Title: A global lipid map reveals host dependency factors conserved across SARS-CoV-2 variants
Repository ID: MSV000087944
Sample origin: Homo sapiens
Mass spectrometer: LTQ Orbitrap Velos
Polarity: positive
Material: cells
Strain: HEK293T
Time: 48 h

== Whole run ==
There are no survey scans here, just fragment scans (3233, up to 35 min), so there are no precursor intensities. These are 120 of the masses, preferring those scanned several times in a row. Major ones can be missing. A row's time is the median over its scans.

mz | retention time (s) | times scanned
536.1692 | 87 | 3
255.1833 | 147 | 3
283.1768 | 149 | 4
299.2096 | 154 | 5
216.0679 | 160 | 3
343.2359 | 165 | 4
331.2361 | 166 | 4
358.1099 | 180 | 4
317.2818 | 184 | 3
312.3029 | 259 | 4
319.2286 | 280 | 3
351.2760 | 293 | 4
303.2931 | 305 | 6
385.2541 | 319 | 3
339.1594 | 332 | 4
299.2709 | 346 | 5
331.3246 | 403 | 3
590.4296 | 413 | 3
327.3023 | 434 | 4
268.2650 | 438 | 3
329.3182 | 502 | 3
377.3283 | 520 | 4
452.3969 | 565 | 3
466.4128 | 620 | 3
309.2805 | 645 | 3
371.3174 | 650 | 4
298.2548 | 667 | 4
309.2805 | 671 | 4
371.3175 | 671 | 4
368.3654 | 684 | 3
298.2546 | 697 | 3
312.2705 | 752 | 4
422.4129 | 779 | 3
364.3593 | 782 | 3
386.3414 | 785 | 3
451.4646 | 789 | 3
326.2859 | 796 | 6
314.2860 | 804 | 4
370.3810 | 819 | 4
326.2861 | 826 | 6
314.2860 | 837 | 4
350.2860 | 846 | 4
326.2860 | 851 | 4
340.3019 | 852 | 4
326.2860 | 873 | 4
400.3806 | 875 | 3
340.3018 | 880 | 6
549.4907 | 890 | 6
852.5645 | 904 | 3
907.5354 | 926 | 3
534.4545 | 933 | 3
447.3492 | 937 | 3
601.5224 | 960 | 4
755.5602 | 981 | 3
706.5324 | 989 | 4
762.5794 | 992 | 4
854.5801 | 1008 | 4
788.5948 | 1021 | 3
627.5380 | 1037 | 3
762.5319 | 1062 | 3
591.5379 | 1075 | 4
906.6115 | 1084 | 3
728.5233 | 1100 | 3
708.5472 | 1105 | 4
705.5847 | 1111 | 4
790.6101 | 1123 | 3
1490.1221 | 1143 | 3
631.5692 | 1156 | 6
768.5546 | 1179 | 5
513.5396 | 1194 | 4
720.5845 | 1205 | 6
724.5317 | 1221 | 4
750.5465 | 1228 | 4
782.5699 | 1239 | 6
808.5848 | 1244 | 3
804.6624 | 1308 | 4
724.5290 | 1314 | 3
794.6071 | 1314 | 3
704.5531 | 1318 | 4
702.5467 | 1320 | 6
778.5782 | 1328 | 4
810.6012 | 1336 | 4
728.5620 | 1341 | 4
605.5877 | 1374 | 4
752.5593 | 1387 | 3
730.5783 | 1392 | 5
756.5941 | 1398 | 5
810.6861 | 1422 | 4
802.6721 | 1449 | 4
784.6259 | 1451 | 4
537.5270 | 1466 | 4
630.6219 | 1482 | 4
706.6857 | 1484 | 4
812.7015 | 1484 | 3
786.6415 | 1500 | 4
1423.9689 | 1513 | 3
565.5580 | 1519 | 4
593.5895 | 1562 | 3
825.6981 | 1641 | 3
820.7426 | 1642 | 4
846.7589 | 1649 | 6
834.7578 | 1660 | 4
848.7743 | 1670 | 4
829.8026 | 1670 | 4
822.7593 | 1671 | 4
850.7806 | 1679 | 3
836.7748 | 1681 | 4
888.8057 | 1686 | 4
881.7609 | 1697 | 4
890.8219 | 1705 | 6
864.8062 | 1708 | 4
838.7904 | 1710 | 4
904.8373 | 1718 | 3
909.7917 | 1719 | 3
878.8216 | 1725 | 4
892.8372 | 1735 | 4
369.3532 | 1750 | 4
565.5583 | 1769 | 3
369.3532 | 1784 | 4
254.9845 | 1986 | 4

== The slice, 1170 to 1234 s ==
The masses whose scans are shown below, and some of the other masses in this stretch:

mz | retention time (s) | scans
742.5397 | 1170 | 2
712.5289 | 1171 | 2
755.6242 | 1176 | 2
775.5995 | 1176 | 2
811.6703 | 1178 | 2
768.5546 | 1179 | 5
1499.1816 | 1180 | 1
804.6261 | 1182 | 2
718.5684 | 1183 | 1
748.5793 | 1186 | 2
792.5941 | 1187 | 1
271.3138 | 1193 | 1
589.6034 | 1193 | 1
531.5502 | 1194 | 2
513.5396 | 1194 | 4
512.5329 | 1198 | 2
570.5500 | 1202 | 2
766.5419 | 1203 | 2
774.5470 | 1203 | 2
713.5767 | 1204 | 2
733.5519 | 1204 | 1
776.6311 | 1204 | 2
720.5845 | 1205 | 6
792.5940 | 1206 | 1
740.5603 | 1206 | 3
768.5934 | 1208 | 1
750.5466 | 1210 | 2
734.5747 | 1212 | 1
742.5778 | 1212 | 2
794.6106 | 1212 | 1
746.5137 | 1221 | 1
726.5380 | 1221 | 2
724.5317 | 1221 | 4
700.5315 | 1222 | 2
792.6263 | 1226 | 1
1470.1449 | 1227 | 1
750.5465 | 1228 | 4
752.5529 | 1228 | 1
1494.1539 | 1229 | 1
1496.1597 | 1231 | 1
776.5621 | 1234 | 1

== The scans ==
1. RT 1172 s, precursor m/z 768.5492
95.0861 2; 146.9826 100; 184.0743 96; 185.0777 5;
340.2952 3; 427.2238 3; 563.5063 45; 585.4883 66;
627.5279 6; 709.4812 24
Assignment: Best ion formula, uncertain: C43H77NO8P+. The selected precursor is its M+2 isotope peak.

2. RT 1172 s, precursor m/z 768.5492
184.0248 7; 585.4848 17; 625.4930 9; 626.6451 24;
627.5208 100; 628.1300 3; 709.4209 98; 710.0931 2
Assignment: Best ion formula, uncertain: C43H77NO8P+. The selected precursor is its M+2 isotope peak.

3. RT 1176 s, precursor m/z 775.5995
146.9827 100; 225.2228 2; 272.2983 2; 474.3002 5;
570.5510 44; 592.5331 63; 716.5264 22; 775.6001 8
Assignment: Best ion formula, uncertain: C42H84N2O8P+. Likely class: Glycerophospholipids. A better scan would help confirm this.
Fragment ions:
  775.6001 C42H84N2O8P+ (precursor)
  716.5264 C39H75NO8P+ loss of C3H9N
  592.5331 C37H70NO4+
  474.3002 C24H45NO6P+

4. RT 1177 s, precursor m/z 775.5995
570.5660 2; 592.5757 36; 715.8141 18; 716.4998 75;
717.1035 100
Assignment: Best ion formula, uncertain: C42H84N2O8P+. A better scan would help confirm this. Some main peaks are unassigned, so the spectrum may be mixed.

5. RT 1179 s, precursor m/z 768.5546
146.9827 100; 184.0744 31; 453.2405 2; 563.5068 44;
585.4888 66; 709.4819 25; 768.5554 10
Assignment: Likely formula C41H80NO8P ([M+Na]+, ion C41H80NNaO8P+). Likely class: Glycerophospholipids.
Fragment ions:
  768.5554 C41H80NNaO8P+ (precursor)
  709.4819 C38H71NaO8P+ loss of C3H9N
  585.4888 C36H66NaO4+
  563.5068 C36H67O4+
  146.9827 C2H5NaO4P+

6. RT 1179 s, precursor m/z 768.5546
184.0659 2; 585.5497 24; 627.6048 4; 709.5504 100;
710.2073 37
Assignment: Best ion formula, uncertain: C41H80NNaO8P+. A better scan would help confirm this.

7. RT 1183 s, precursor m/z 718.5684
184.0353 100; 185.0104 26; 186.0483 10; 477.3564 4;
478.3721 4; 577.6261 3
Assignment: Best ion formula, uncertain: C40H79NO7P+. The selected precursor is its M+2 isotope peak.

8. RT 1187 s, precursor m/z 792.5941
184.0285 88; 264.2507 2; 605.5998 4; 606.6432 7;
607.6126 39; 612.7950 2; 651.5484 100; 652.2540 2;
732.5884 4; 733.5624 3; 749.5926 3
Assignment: Best ion formula, uncertain: C46H83NO7P+.

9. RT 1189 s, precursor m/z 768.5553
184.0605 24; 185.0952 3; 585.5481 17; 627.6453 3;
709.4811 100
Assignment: Best ion formula, uncertain: C41H80NNaO8P+.
Fragment ions:
  709.4811 C38H71NaO8P+ loss of C3H9N
  585.5481 C36H73O5+
  184.0605 C8H10NO4+

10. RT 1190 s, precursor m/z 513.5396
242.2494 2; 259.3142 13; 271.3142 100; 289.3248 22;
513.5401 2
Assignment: Reads as inorganic or metal-containing ion. A better scan would help confirm this.

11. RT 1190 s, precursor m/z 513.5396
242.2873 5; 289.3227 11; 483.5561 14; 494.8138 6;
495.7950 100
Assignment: Reads as inorganic or metal-containing ion.

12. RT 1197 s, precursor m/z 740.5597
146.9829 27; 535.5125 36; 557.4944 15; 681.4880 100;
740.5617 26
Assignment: Tentatively the lipid PC O-32:1 (C40H80NO7P, [M+Na]+).
Fragment ions:
  740.5617 C40H80NNaO7P+ (precursor)
  681.4880 C37H71NaO7P+ loss of C3H9N
  535.5125 C35H67O3+
  146.9829 C2H5NaO4P+

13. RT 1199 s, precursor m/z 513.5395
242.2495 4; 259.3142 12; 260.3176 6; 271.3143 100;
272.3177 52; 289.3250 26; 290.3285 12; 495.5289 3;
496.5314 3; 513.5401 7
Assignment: Reads as inorganic or metal-containing ion. A better scan would help confirm this.

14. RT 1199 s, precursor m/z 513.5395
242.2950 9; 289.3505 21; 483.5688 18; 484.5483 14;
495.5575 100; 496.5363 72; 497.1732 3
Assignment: Reads as inorganic or metal-containing ion.

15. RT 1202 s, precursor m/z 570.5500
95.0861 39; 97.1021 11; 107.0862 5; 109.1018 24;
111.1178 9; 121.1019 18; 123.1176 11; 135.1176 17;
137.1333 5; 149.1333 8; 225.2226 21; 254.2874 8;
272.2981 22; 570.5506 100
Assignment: Low-mass fragments fit 149.1333 C11H17+, 137.1333 C10H17+, 135.1176 C10H15+, 123.1176 C9H15+, 121.1019 C9H13+, 111.1178 C8H15+, 109.1018 C8H13+, 107.0862 C8H11+, 97.1021 C7H13+, 95.0861 C7H11+.

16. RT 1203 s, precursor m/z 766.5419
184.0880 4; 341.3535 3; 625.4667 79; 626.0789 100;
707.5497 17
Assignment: Best ion formula, uncertain: C43H77NO8P+. Some main peaks are unassigned, so the spectrum may be mixed.

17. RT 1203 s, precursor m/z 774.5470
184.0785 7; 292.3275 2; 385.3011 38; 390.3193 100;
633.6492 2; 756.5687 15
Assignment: Best ion formula, uncertain: C45H77NO7P+.

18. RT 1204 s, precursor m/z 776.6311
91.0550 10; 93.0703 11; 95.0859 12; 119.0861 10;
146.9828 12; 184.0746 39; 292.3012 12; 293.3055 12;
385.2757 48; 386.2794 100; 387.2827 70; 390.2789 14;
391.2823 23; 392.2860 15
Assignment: Low-mass fragments fit 119.0861 C9H11+, 95.0859 C7H11+, 93.0703 C7H9+, 91.0550 C7H7+.

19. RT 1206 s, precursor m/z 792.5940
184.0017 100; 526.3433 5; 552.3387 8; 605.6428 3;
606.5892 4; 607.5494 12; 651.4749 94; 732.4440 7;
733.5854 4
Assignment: Probably PC 38:4, C46H84NO8P, as [M+H-H2O]+.
Fragment ions:
  607.5494 C42H71O2+
  184.0017 C3H7NO6P+

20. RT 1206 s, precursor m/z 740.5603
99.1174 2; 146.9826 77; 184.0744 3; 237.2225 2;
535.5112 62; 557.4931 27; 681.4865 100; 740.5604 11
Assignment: Tentatively the lipid PC O-32:1 (C40H80NO7P, [M+Na]+).
Fragment ions:
  740.5604 C40H80NNaO7P+ (precursor)
  681.4865 C37H71NaO7P+ loss of C3H9N
  557.4931 C35H66NaO3+
  146.9826 C2H5NaO4P+

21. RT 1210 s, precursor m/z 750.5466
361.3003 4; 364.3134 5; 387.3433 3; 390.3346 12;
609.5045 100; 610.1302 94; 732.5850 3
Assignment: Best ion formula, uncertain: C43H77NO7P+.

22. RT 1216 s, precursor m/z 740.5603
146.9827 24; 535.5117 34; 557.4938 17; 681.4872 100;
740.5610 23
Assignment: Tentatively the lipid PC O-32:1 (C40H80NO7P, [M+Na]+).
Fragment ions:
  740.5610 C40H80NNaO7P+ (precursor)
  681.4872 C37H71NaO7P+ loss of C3H9N
  557.4938 C35H66NaO3+
  535.5117 C35H67O3+
  146.9827 C2H5NaO4P+

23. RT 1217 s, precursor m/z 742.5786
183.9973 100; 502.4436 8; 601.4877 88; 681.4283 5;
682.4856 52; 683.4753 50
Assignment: Best ion formula, uncertain: C42H81NO7P+. A better scan would help confirm this. Some main peaks are unassigned, so the spectrum may be mixed.

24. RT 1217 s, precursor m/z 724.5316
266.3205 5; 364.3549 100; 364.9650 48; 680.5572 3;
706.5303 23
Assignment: Composition C41H75NO7P+; not identified further. A better scan would help confirm this.

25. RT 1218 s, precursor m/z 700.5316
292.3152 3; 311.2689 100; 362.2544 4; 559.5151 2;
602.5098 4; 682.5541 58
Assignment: Composition C39H75NO7P+; not identified further. A better scan would help confirm this. Some main peaks are unassigned, so the spectrum may be mixed.

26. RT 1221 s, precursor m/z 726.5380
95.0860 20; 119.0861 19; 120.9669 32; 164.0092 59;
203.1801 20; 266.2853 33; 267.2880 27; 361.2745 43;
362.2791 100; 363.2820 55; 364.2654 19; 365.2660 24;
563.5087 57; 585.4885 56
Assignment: Best ion formula, uncertain: C41H75NO7P+. The selected precursor is its M+2 isotope peak.

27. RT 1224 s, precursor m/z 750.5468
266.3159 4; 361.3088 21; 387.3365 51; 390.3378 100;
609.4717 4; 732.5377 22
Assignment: Best ion formula, uncertain: C43H77NO7P+. A better scan would help confirm this.
Fragment ions:
  732.5377 C43H75NO6P+ loss of H2O
  390.3378 C25H44NO2+

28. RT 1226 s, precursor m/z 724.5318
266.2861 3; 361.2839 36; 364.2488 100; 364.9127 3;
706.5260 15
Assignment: Best ion formula, uncertain: C41H75NO7P+. A better scan would help confirm this.

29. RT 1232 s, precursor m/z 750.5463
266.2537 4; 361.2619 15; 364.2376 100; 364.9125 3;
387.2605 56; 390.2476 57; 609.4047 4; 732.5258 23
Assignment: Composition C43H77NO7P+; not identified further. A better scan would help confirm this.

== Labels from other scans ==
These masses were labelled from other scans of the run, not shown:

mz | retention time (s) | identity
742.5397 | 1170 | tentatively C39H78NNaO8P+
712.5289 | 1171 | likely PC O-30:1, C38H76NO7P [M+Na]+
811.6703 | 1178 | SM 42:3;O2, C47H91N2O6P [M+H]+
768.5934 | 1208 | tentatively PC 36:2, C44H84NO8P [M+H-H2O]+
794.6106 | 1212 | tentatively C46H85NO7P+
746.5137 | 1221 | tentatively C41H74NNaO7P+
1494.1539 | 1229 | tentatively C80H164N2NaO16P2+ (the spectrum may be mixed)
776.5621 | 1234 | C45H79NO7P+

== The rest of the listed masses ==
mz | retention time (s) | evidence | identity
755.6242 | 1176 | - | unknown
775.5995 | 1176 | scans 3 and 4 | tentatively C42H84N2O8P+
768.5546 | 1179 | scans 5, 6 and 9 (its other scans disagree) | probably C41H80NO8P [M+Na]+
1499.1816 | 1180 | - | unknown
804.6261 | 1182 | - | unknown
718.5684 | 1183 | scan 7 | perhaps an isotope peak of C40H79NO7P+
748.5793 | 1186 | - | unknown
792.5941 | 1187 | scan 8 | tentatively C46H83NO7P+
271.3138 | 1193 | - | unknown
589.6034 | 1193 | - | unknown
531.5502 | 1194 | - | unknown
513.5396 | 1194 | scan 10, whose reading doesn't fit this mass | unknown
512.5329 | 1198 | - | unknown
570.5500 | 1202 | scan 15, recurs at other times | unknown (perhaps background, or a peak's tail)
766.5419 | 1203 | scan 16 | tentatively C43H77NO8P+ (the spectrum may be mixed)
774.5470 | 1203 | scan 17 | tentatively C45H77NO7P+
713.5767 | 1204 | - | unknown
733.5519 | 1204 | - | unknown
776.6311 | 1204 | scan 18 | unknown
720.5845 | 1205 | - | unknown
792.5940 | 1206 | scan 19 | likely PC 38:4, C46H84NO8P [M+H-H2O]+
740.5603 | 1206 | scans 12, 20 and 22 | tentatively PC O-32:1, C40H80NO7P [M+Na]+
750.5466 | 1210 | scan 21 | tentatively C43H77NO7P+
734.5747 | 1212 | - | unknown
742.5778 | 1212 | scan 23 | tentatively C42H81NO7P+ (the spectrum may be mixed)
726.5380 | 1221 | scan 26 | perhaps an isotope peak of C41H75NO7P+
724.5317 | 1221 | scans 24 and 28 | probably C41H75NO7P+
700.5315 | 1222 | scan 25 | probably C39H75NO7P+ (the spectrum may be mixed)
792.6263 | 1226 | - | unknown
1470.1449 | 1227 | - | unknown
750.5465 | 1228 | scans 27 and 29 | tentatively C43H77NO7P+
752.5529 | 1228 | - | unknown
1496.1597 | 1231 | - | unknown